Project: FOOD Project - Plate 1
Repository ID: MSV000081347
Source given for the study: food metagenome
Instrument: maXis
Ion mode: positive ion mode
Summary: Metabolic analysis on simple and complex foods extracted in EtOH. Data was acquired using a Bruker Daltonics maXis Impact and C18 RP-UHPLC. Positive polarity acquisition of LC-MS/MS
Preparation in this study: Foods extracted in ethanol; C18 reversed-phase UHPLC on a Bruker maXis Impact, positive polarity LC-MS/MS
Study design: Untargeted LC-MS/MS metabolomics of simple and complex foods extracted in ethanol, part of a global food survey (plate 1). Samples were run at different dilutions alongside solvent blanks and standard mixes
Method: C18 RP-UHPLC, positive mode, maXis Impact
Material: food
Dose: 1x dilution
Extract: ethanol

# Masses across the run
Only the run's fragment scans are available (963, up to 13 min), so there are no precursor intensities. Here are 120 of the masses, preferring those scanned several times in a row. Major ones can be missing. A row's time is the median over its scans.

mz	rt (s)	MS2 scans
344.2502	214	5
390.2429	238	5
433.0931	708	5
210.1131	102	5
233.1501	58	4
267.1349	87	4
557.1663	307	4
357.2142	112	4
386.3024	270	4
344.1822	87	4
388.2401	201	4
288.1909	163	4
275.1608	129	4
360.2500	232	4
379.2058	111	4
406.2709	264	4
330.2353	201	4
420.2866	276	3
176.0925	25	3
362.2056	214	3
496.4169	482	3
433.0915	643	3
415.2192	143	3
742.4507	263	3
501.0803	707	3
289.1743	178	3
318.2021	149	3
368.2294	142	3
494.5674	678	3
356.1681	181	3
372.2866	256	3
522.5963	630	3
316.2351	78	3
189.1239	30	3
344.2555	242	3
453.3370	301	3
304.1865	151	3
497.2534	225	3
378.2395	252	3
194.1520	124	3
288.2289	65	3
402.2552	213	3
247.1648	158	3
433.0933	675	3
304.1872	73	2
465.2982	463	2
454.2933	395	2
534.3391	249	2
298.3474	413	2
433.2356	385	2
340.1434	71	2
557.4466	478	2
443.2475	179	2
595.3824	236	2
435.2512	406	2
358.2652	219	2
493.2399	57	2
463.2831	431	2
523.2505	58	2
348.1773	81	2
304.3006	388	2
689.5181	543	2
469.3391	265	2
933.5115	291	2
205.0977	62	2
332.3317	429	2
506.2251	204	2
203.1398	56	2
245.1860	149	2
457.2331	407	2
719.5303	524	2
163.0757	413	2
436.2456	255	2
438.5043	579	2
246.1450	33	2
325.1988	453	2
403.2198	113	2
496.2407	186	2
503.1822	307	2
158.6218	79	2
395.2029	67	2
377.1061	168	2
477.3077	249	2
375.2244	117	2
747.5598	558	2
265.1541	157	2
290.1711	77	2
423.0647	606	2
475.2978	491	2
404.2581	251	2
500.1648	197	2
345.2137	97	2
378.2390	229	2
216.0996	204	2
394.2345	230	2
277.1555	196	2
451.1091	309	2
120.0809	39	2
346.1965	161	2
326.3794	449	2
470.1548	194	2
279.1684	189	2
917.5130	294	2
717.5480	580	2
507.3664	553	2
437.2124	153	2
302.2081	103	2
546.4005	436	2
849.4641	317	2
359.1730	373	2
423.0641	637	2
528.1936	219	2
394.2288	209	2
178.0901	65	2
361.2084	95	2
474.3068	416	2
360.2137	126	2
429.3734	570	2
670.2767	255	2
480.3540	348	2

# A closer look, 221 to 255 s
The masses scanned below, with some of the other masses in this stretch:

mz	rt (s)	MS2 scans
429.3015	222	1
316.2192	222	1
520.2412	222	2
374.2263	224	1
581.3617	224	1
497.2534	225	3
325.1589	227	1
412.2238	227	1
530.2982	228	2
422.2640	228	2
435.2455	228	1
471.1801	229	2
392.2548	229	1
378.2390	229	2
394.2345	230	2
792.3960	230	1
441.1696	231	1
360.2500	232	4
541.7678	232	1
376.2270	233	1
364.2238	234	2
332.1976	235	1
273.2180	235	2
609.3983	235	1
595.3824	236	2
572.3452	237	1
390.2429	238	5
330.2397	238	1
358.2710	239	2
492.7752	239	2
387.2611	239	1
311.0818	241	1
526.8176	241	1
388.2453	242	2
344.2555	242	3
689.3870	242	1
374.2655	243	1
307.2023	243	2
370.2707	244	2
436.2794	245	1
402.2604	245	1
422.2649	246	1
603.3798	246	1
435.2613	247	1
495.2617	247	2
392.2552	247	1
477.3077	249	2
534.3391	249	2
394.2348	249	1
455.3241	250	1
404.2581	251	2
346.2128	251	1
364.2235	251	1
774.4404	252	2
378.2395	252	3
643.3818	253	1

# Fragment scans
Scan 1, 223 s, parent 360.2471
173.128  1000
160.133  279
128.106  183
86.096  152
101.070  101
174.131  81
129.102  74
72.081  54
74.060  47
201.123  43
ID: Fragments with one fitting formula: 86.096 C5H12N+, 72.081 C4H10N+. Formula: undetermined. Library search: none.

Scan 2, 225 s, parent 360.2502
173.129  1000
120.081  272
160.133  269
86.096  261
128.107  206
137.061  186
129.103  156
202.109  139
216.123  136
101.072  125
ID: Best ion formula, uncertain: C17H34N3O5+.
Annotated peaks:
  86.096 = C5H12N+
  101.072 = C4H9N2O+
  128.107 = C7H14NO+
  137.061 = C8H9O2+
  160.133 = C8H18NO2+
  173.129 = C8H17N2O2+ loss of C9H17NO3
  216.123 = C10H18NO4+ loss of C7H16N2O

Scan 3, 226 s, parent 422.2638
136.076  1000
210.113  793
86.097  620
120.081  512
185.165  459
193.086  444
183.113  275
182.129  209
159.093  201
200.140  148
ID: Fragments with one fitting formula: 136.076 C8H10NO+, 86.097 C5H12N+. Formula: undetermined. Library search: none.

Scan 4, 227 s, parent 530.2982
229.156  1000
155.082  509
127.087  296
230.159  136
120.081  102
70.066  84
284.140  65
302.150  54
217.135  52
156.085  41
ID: C27H40N5O6+; most likely C27H39N5O6 as [M+H]+. No structure assigned. Likely class: Polypeptides.
Annotated peaks:
  70.066 = C4H8N+
  127.087 = C6H11N2O+
  155.082 = C7H11N2O2+
  217.135 = C13H17N2O+
  229.156 = C11H21N2O3+
  284.140 = C16H18N3O2+
  302.150 = C16H20N3O3+
Structure candidates for C27H39N5O6 [M+H]+, most likely first:
  CCC(C)C(NC(=O)C1CCCN1C(=O)C(Cc1ccccc1)NC(=O)C1CCCN1C(=O)CN)C(=O)O 49%
  CC(C)CC(NC(=O)C1CCCN1C(=O)C(Cc1ccccc1)NC(=O)C1CCCN1C(=O)CN)C(=O)O 21%
  other 30%

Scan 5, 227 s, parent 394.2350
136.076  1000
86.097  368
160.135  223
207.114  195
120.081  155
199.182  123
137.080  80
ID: C20H32N3O5+; most likely C20H31N3O5 as [M+H]+. No structure assigned.
Annotated peaks:
  86.097 = C5H12N+
  136.076 = C8H10NO+
  160.135 = C8H18NO2+
  199.182 = C11H23N2O+ loss of C9H9NO4
  207.114 = C11H15N2O2+ loss of C9H17NO3
Structure candidates for C20H31N3O5 [M+H]+, most likely first:
  Leu-Tyr-Val, CC(C)CC(N)C(=O)NC(Cc1ccc(O)cc1)C(=O)NC(C(=O)O)C(C)C 6%
  Tyr-Ile-Val, CCC(C)C(NC(=O)C(N)Cc1ccc(O)cc1)C(=O)NC(C(=O)O)C(C)C 4%
  other 90%

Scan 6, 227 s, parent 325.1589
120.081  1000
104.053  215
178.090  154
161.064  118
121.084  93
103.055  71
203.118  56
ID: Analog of H-Phe-Met-OH (CSCCC(NC(=O)C(N)Cc1ccccc1)C(=O)O); mass difference +28.0313, +C2H4. (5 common, 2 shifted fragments) That gives C16H24N2O3S ([M+H]+). The scaffold is a hypothesis.
Annotated peaks:
  103.055 = C8H7+
  104.053 = C4H10NS+
  161.064 = C7H13O2S+ loss of C9H12N2O
  178.090 = C7H16NO2S+ loss of C9H9NO
  203.118 = C12H15N2O+ loss of C4H10O2S

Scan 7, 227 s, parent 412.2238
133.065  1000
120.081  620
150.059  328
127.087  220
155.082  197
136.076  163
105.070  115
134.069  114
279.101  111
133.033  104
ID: Best ion formula, uncertain: C23H30N3O4+.
Annotated peaks:
  105.070 = C8H9+
  127.087 = C6H11N2O+
  133.065 = C9H9O+
  136.076 = C8H10NO+
  155.082 = C7H11N2O2+

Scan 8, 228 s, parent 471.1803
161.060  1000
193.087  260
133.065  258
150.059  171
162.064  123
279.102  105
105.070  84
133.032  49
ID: Fragments with one fitting formula: 105.070 C8H9+. Formula candidates: C21H31N2O8S+, score 0.39. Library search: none.

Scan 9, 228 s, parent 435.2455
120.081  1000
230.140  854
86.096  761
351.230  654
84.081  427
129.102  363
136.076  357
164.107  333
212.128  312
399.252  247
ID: Fragments with one fitting formula: 136.076 C8H10NO+, 86.096 C5H12N+, 84.081 C5H10N+. Formula candidates: C18H35N4O8+, score 0.08. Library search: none.

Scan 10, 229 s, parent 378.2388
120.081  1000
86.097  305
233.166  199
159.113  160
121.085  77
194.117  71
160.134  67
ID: Tentatively Ile-Phe-Val, CCC(C)C(N)C(=O)NC(Cc1ccccc1)C(=O)NC(C(=O)O)C(C)C or a related isomer (C20H31N3O4, [M+H]+).
Annotated peaks:
  86.097 = C5H12N+
  159.113 = C7H15N2O2+
  160.134 = C8H18NO2+
  194.117 = C11H16NO2+ loss of C9H16N2O2
  233.166 = C14H21N2O+ loss of C6H11NO3

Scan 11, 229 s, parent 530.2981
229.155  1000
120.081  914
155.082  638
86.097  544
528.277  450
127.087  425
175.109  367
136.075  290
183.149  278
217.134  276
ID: Best ion formula, uncertain: C27H40N5O6+.
Annotated peaks:
  86.097 = C5H12N+
  127.087 = C6H11N2O+
  136.075 = C8H10NO+
  155.082 = C7H11N2O2+
  175.109 = C7H15N2O3+
  183.149 = C10H19N2O+
  217.134 = C13H17N2O+
  229.155 = C11H21N2O3+
Structure candidates for C27H39N5O6 [M+H]+, most likely first:
  CCC(C)C(NC(=O)C1CCCN1C(=O)C(Cc1ccccc1)NC(=O)C1CCCN1C(=O)CN)C(=O)O 6%
  CC=C(NC(=O)C(C)N)C(=O)NC(Cc1ccccc1)C(=O)N1CCCC1C(=O)NC(CC(C)C)C(=O)O (in silico) 5%
  CCC(C)C(NC(=O)C1CCCN1C(=O)CNC(=O)C1CCCN1C(=O)C(N)Cc1ccccc1)C(=O)O 5%
  CC(C)CC(NC(=O)C1CCCN1C(=O)C(Cc1ccccc1)NC(=O)C1CCCN1C(=O)CN)C(=O)O 4%
  other 80%

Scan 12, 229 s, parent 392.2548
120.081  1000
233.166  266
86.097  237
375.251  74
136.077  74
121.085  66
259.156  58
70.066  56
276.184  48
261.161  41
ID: Tentatively Phe-Leu-Ile, CCC(C)C(NC(=O)C(CC(C)C)NC(=O)C(N)Cc1ccccc1)C(=O)O or a related isomer (C21H33N3O4, [M+H]+). Likely class: Polypeptides.
Annotated peaks:
  70.066 = C4H8N+
  86.097 = C5H12N+
  136.077 = C8H10NO+
  233.166 = C14H21N2O+ loss of C7H13NO3
  261.161 = C15H21N2O2+ loss of C6H13NO2

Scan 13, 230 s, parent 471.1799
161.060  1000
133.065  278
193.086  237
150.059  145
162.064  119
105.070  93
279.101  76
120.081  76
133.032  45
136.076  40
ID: Fragments with one fitting formula: 105.070 C8H9+. Formula candidates: C21H31N2O8S+, score 0.40. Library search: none.

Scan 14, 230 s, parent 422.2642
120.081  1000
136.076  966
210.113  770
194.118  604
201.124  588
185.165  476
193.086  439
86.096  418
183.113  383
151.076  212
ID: Fragments with one fitting formula: 136.076 C8H10NO+, 86.096 C5H12N+. Formula: undetermined. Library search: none.

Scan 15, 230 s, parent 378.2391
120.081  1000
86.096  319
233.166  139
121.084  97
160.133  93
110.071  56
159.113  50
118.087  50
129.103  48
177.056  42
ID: C20H32N3O4+; most likely C20H31N3O4 as [M+H]+. No structure assigned.
Annotated peaks:
  86.096 = C5H12N+
  110.071 = C5H8N3+
  118.087 = C5H12NO2+
  159.113 = C7H15N2O2+
  160.133 = C8H18NO2+
  233.166 = C14H21N2O+ loss of C6H11NO3
Structure candidates for C20H31N3O4 [M+H]+, most likely first:
  Phe-Leu-Val, CC(C)CC(NC(=O)C(N)Cc1ccccc1)C(=O)NC(C(=O)O)C(C)C 10%
  Leu-Phe-Val, CC(C)CC(N)C(=O)NC(Cc1ccccc1)C(=O)NC(C(=O)O)C(C)C 9%
  Phe-Val-Ile, CCC(C)C(NC(=O)C(NC(=O)C(N)Cc1ccccc1)C(C)C)C(=O)O 7%
  Ile-Phe-Val, CCC(C)C(N)C(=O)NC(Cc1ccccc1)C(=O)NC(C(=O)O)C(C)C 5%
  Phe-Ile-Val, CCC(C)C(NC(=O)C(N)Cc1ccccc1)C(=O)NC(C(=O)O)C(C)C 5%
  other 64%

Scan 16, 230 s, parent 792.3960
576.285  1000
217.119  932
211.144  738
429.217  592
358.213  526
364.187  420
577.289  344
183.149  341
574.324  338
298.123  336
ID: Formula: undetermined. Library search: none.

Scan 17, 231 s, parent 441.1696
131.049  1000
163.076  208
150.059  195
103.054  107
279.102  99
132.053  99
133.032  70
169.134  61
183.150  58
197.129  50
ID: Formula candidates: C20H29N2O7S+, score 0.56. The first would be C20H28N2O7S as [M+H]+. Under C20H29N2O7S+: peaks explained: 197.129 C10H17N2O2+, 183.150 C10H19N2O+, 169.134 C9H17N2O+, 163.076 C10H11O2+, 150.059 C5H12NO2S+, 133.032 C5H9O2S+, 131.049 C9H7O+, 103.054 C8H7+. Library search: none.

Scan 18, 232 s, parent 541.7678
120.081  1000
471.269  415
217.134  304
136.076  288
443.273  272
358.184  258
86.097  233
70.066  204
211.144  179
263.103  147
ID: Fragments with one fitting formula: 136.076 C8H10NO+, 86.097 C5H12N+, 70.066 C4H8N+. Formula: undetermined. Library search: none.

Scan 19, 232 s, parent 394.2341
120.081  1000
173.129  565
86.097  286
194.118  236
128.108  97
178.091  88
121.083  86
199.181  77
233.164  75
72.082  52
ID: C20H32N3O5+; most likely C20H31N3O5 as [M+H]+. No structure assigned.
Annotated peaks:
  72.082 = C4H10N+
  86.097 = C5H12N+
  128.108 = C7H14NO+
  173.129 = C8H17N2O2+
  194.118 = C11H16NO2+
  199.181 = C11H23N2O+ loss of C9H9NO4
  233.164 = C14H21N2O+ loss of C6H11NO4

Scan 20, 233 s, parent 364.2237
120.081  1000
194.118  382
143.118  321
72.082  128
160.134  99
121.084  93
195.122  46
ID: C19H30N3O4+; most likely C19H29N3O4 as [M+H]+. No structure assigned.
Annotated peaks:
  72.082 = C4H10N+
  143.118 = C7H15N2O+
  160.134 = C8H18NO2+
  194.118 = C11H16NO2+ loss of C8H14N2O2

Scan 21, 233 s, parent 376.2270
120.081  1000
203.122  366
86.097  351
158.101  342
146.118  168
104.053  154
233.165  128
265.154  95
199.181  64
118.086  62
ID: C17H34N3O4S+; most likely C17H33N3O4S as [M+H]+. No structure assigned. Likely class: Carboxylic acids and derivatives.
Annotated peaks:
  86.097 = C5H12N+
  104.053 = C4H10NS+
  118.086 = C5H12NO2+
  146.118 = C7H16NO2+
  158.101 = C8H16NS+
  199.181 = C11H23N2O+ loss of C6H11NO3S
  203.122 = C9H19N2OS+ loss of C8H15NO3
  233.165 = C14H21N2O+
  265.154 = C14H21N2O3+

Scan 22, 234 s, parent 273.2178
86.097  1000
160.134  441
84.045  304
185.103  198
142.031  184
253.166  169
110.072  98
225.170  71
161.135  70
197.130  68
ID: C14H29N2O3+; most likely C14H28N2O3 as [M+H]+. No structure assigned. Likely class: Carboxylic acids and derivatives. This scan alone may not settle the call.
Annotated peaks:
  84.045 = C4H6NO+ loss of C10H23NO2
  86.097 = C5H12N+ loss of C9H17NO3
  160.134 = C8H18NO2+ loss of C6H11NO

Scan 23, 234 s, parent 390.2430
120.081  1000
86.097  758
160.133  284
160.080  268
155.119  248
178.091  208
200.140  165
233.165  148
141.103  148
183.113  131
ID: Fragments with one fitting formula: 141.103 C7H13N2O+, 86.097 C5H12N+. Formula candidates: C18H36N3O4S+, score 0.42. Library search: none.

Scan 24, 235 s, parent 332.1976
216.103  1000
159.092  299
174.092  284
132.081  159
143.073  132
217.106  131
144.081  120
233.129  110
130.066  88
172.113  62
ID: C18H26N3O3+; most likely C18H25N3O3 as [M+H]+. No structure assigned. Likely class: Carboxylic acids and derivatives.
Annotated peaks:
  130.066 = C9H8N+
  132.081 = C9H10N+
  143.073 = C10H9N+•
  144.081 = C10H10N+ loss of C8H16N2O3
  159.092 = C10H11N2+ loss of C8H15NO3
  172.113 = C12H14N+ loss of C6H12N2O3
  174.092 = C11H12NO+ loss of C7H14N2O2
  216.103 = C13H14NO2+ loss of C5H12N2O
  233.129 = C13H17N2O2+ loss of C5H9NO
Structure candidates for C18H25N3O3 [M+H]+, most likely first:
  CCOC(=O)C(Cc1c[nH]c2ccccc12)NC(=O)C(N)C(C)C (in silico) 22%
  other 78%

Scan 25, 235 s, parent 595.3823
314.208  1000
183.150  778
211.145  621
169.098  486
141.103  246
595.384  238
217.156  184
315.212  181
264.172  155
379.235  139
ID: C29H51N6O7+; most likely C29H50N6O7 as [M+H]+. No structure assigned. Likely class: Polypeptides.
Annotated peaks:
  141.103 = C7H13N2O+
  169.098 = C8H13N2O2+
  183.150 = C10H19N2O+
  211.145 = C11H19N2O2+
  217.156 = C10H21N2O3+
  264.172 = C14H22N3O2+
  314.208 = C15H28N3O4+
  379.235 = C19H31N4O4+
  595.384 = precursor

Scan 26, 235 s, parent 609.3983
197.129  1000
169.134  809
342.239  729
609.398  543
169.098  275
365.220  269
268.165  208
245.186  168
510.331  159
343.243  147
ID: Fragments with one fitting formula: 169.134 C9H17N2O+. Formula candidates: C30H53N6O7+, score 0.17. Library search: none.

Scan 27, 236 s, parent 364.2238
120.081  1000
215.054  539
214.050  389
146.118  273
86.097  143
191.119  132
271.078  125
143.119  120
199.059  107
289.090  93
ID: C19H30N3O4+; most likely C19H29N3O4 as [M+H]+. No structure assigned.
Annotated peaks:
  86.097 = C5H12N+
  143.119 = C7H15N2O+
  146.118 = C7H16NO2+
  191.119 = C11H15N2O+ loss of C8H15NO3
  199.059 = C7H9N3O4+•
Structure candidates for C19H29N3O4 [M+H]+, most likely first:
  Phe-Val-Val, CC(C)C(NC(=O)C(NC(=O)C(N)Cc1ccccc1)C(C)C)C(=O)O 6%
  CCC(C)C(NC(=O)C(C)NC(=O)C(N)Cc1ccccc1)C(=O)OC (in silico) 5%
  other 89%

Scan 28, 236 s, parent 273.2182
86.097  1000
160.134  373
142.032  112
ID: C14H29N2O3+; most likely C14H28N2O3 as [M+H]+. No structure assigned. Likely class: Carboxylic acids and derivatives.
Annotated peaks:
  86.097 = C5H12N+ loss of C9H17NO3
  160.134 = C8H18NO2+ loss of C6H11NO

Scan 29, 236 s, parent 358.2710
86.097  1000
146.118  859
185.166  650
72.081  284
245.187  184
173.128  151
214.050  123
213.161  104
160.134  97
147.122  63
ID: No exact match. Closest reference: H-Leu-Ile-OH, CCC(C)C(NC(=O)C(N)CC(C)C)C(=O)O ([M+H]+ 245.1860), shifted by +113.0841 (+C6H11NO). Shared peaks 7, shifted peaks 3. So [M+H]+ of C18H35N3O4. Treat the relationship as a lead only.
Annotated peaks:
  72.081 = C4H10N+
  86.097 = C5H12N+
  146.118 = C7H16NO2+
  185.166 = C10H21N2O+ loss of C8H15NO3
  245.187 = C12H25N2O3+ loss of C6H11NO

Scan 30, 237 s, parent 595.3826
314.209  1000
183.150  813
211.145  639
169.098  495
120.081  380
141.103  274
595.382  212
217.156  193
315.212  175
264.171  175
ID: C29H51N6O7+; most likely C29H50N6O7 as [M+H]+. No structure assigned. Likely class: Polypeptides.
Annotated peaks:
  141.103 = C7H13N2O+
  169.098 = C8H13N2O2+
  183.150 = C10H19N2O+
  211.145 = C11H19N2O2+
  217.156 = C10H21N2O3+
  264.171 = C14H22N3O2+
  314.209 = C15H28N3O4+
  595.382 = precursor

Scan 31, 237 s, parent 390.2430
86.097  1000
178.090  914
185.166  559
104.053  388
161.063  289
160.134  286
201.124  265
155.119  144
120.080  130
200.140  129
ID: Best ion formula, uncertain: C18H36N3O4S+.
Annotated peaks:
  86.097 = C5H12N+
  104.053 = C4H10NS+
  155.119 = C8H15N2O+
  160.134 = C8H18NO2+
  161.063 = C7H13O2S+
  178.090 = C7H16NO2S+
  185.166 = C10H21N2O+
  200.140 = C9H18N3O2+ loss of C9H18O2S
  201.124 = C9H17N2O3+ loss of C9H19NOS

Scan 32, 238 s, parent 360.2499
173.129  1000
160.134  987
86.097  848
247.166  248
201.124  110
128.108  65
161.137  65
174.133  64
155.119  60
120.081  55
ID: C17H34N3O5+; most likely C17H33N3O5 as [M+H]+. No structure assigned. Likely class: Polypeptides.
Annotated peaks:
  86.097 = C5H12N+
  128.108 = C7H14NO+
  160.134 = C8H18NO2+
  173.129 = C8H17N2O2+ loss of C9H17NO3
  201.124 = C9H17N2O3+ loss of C8H17NO2
  247.166 = C11H23N2O4+ loss of C6H11NO

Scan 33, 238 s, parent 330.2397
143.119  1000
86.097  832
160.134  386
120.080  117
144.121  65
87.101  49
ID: C16H32N3O4+; most likely C16H31N3O4 as [M+H]+. No structure assigned.
Annotated peaks:
  86.097 = C5H12N+
  143.119 = C7H15N2O+ loss of C9H17NO3
  160.134 = C8H18NO2+ loss of C8H14N2O2

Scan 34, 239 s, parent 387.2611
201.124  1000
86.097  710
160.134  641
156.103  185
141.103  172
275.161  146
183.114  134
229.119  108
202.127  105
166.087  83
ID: Best ion formula, uncertain: C18H35N4O5+.
Annotated peaks:
  86.097 = C5H12N+
  141.103 = C7H13N2O+
  156.103 = C8H14NO2+
  160.134 = C8H18NO2+
  166.087 = C9H12NO2+
  183.114 = C9H15N2O2+
  201.124 = C9H17N2O3+ loss of C9H18N2O2
  229.119 = C10H17N2O4+ loss of C8H18N2O
  275.161 = C12H23N2O5+ loss of C6H12N2

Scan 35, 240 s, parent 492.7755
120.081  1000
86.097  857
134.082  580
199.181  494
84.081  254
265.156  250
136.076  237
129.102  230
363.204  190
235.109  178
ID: Fragments with one fitting formula: 136.076 C8H10NO+, 134.082 C5H12NO3+, 86.097 C5H12N+, 84.081 C5H10N+. Formula: undetermined. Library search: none.

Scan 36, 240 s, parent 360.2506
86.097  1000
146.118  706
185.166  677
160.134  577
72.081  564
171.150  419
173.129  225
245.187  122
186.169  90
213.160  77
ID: C17H34N3O5+; most likely C17H33N3O5 as [M+H]+. No structure assigned. Likely class: Polypeptides. This scan alone may not settle the call.
Annotated peaks:
  72.081 = C4H10N+
  86.097 = C5H12N+
  146.118 = C7H16NO2+
  160.134 = C8H18NO2+
  171.150 = C9H19N2O+ loss of C8H15NO4
  173.129 = C8H17N2O2+ loss of C9H17NO3
  185.166 = C10H21N2O+ loss of C7H13NO4
  213.160 = C11H21N2O2+ loss of C6H13NO3
  245.187 = C12H25N2O3+ loss of C5H9NO2

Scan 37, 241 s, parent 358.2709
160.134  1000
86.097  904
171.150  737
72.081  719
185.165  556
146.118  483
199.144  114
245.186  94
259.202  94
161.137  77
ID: C18H36N3O4+; most likely C18H35N3O4 as [M+H]+. No structure assigned. Likely class: Polypeptides.
Annotated peaks:
  72.081 = C4H10N+
  86.097 = C5H12N+
  146.118 = C7H16NO2+
  160.134 = C8H18NO2+ loss of C10H18N2O2
  171.150 = C9H19N2O+ loss of C9H17NO3
  185.165 = C10H21N2O+ loss of C8H15NO3
  199.144 = C10H19N2O2+ loss of C8H17NO2
  245.186 = C12H25N2O3+ loss of C6H11NO
  259.202 = C13H27N2O3+ loss of C5H9NO
Structure candidates for C18H35N3O4 [M+H]+, most likely first:
  CCOC(=O)C(CC(C)C)NC(=O)C(NC(=O)C(N)C(C)C)C(C)C (in silico) 7%
  CCOC(=O)C(NC(=O)C(NC(=O)C(N)C(C)C)C(C)C)C(C)CC (in silico) 3%
  other 90%

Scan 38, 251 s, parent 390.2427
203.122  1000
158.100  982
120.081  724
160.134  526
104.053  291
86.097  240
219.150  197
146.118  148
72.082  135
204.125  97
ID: Best ion formula, uncertain: C18H36N3O4S+.
Annotated peaks:
  72.082 = C4H10N+
  86.097 = C5H12N+
  104.053 = C4H10NS+
  146.118 = C7H16NO2+
  158.100 = C8H16NS+
  160.134 = C8H18NO2+
  203.122 = C9H19N2OS+ loss of C9H17NO3

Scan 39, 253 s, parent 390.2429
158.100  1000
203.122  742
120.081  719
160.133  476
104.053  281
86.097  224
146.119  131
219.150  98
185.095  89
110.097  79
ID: Best ion formula, uncertain: C18H36N3O4S+.
Annotated peaks:
  86.097 = C5H12N+
  104.053 = C4H10NS+
  110.097 = C7H12N+
  158.100 = C8H16NS+
  160.133 = C8H18NO2+
  203.122 = C9H19N2OS+ loss of C9H17NO3

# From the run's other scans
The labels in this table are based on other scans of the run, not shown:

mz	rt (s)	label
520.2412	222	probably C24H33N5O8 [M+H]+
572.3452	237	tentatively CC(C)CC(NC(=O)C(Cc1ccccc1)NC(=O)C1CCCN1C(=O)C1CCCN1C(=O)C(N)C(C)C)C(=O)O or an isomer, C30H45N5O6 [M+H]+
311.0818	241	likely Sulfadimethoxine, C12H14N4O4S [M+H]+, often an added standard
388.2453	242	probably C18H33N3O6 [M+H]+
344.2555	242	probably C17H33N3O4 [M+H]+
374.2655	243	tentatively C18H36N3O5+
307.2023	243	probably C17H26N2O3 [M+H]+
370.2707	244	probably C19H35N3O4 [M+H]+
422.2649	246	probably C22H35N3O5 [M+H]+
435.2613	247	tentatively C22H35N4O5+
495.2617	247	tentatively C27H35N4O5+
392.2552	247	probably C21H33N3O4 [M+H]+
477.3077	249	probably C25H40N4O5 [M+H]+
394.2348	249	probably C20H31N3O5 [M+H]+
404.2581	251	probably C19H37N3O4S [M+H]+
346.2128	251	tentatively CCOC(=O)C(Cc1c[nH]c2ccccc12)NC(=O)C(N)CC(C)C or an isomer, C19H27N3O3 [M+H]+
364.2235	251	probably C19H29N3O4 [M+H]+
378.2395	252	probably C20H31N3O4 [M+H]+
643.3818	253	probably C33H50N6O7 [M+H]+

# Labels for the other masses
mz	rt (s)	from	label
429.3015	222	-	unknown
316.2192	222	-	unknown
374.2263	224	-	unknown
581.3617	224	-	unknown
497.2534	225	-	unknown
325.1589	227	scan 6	probably C16H24N2O3S [M+H]+
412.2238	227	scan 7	tentatively C23H30N3O4+
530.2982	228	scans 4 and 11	probably C27H39N5O6 [M+H]+
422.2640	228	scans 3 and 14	unknown
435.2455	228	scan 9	unknown
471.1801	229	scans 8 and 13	unknown
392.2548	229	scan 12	tentatively Phe-Leu-Ile or an isomer, C21H33N3O4 [M+H]+
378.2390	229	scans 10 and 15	tentatively Ile-Phe-Val or an isomer, C20H31N3O4 [M+H]+
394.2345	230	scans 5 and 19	probably C20H31N3O5 [M+H]+
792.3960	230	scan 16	unknown
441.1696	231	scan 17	unknown
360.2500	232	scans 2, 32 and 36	probably C17H33N3O5 [M+H]+
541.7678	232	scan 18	unknown
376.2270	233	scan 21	probably C17H33N3O4S [M+H]+
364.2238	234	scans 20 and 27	probably C19H29N3O4 [M+H]+
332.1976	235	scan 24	probably C18H25N3O3 [M+H]+
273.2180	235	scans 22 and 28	probably C14H28N2O3 [M+H]+
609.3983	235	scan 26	unknown
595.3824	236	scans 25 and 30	probably C29H50N6O7 [M+H]+
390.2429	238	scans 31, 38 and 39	tentatively C18H36N3O4S+
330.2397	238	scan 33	probably C16H31N3O4 [M+H]+
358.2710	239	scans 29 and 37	probably C18H35N3O4 [M+H]+
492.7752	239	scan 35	unknown
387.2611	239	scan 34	tentatively C18H35N4O5+
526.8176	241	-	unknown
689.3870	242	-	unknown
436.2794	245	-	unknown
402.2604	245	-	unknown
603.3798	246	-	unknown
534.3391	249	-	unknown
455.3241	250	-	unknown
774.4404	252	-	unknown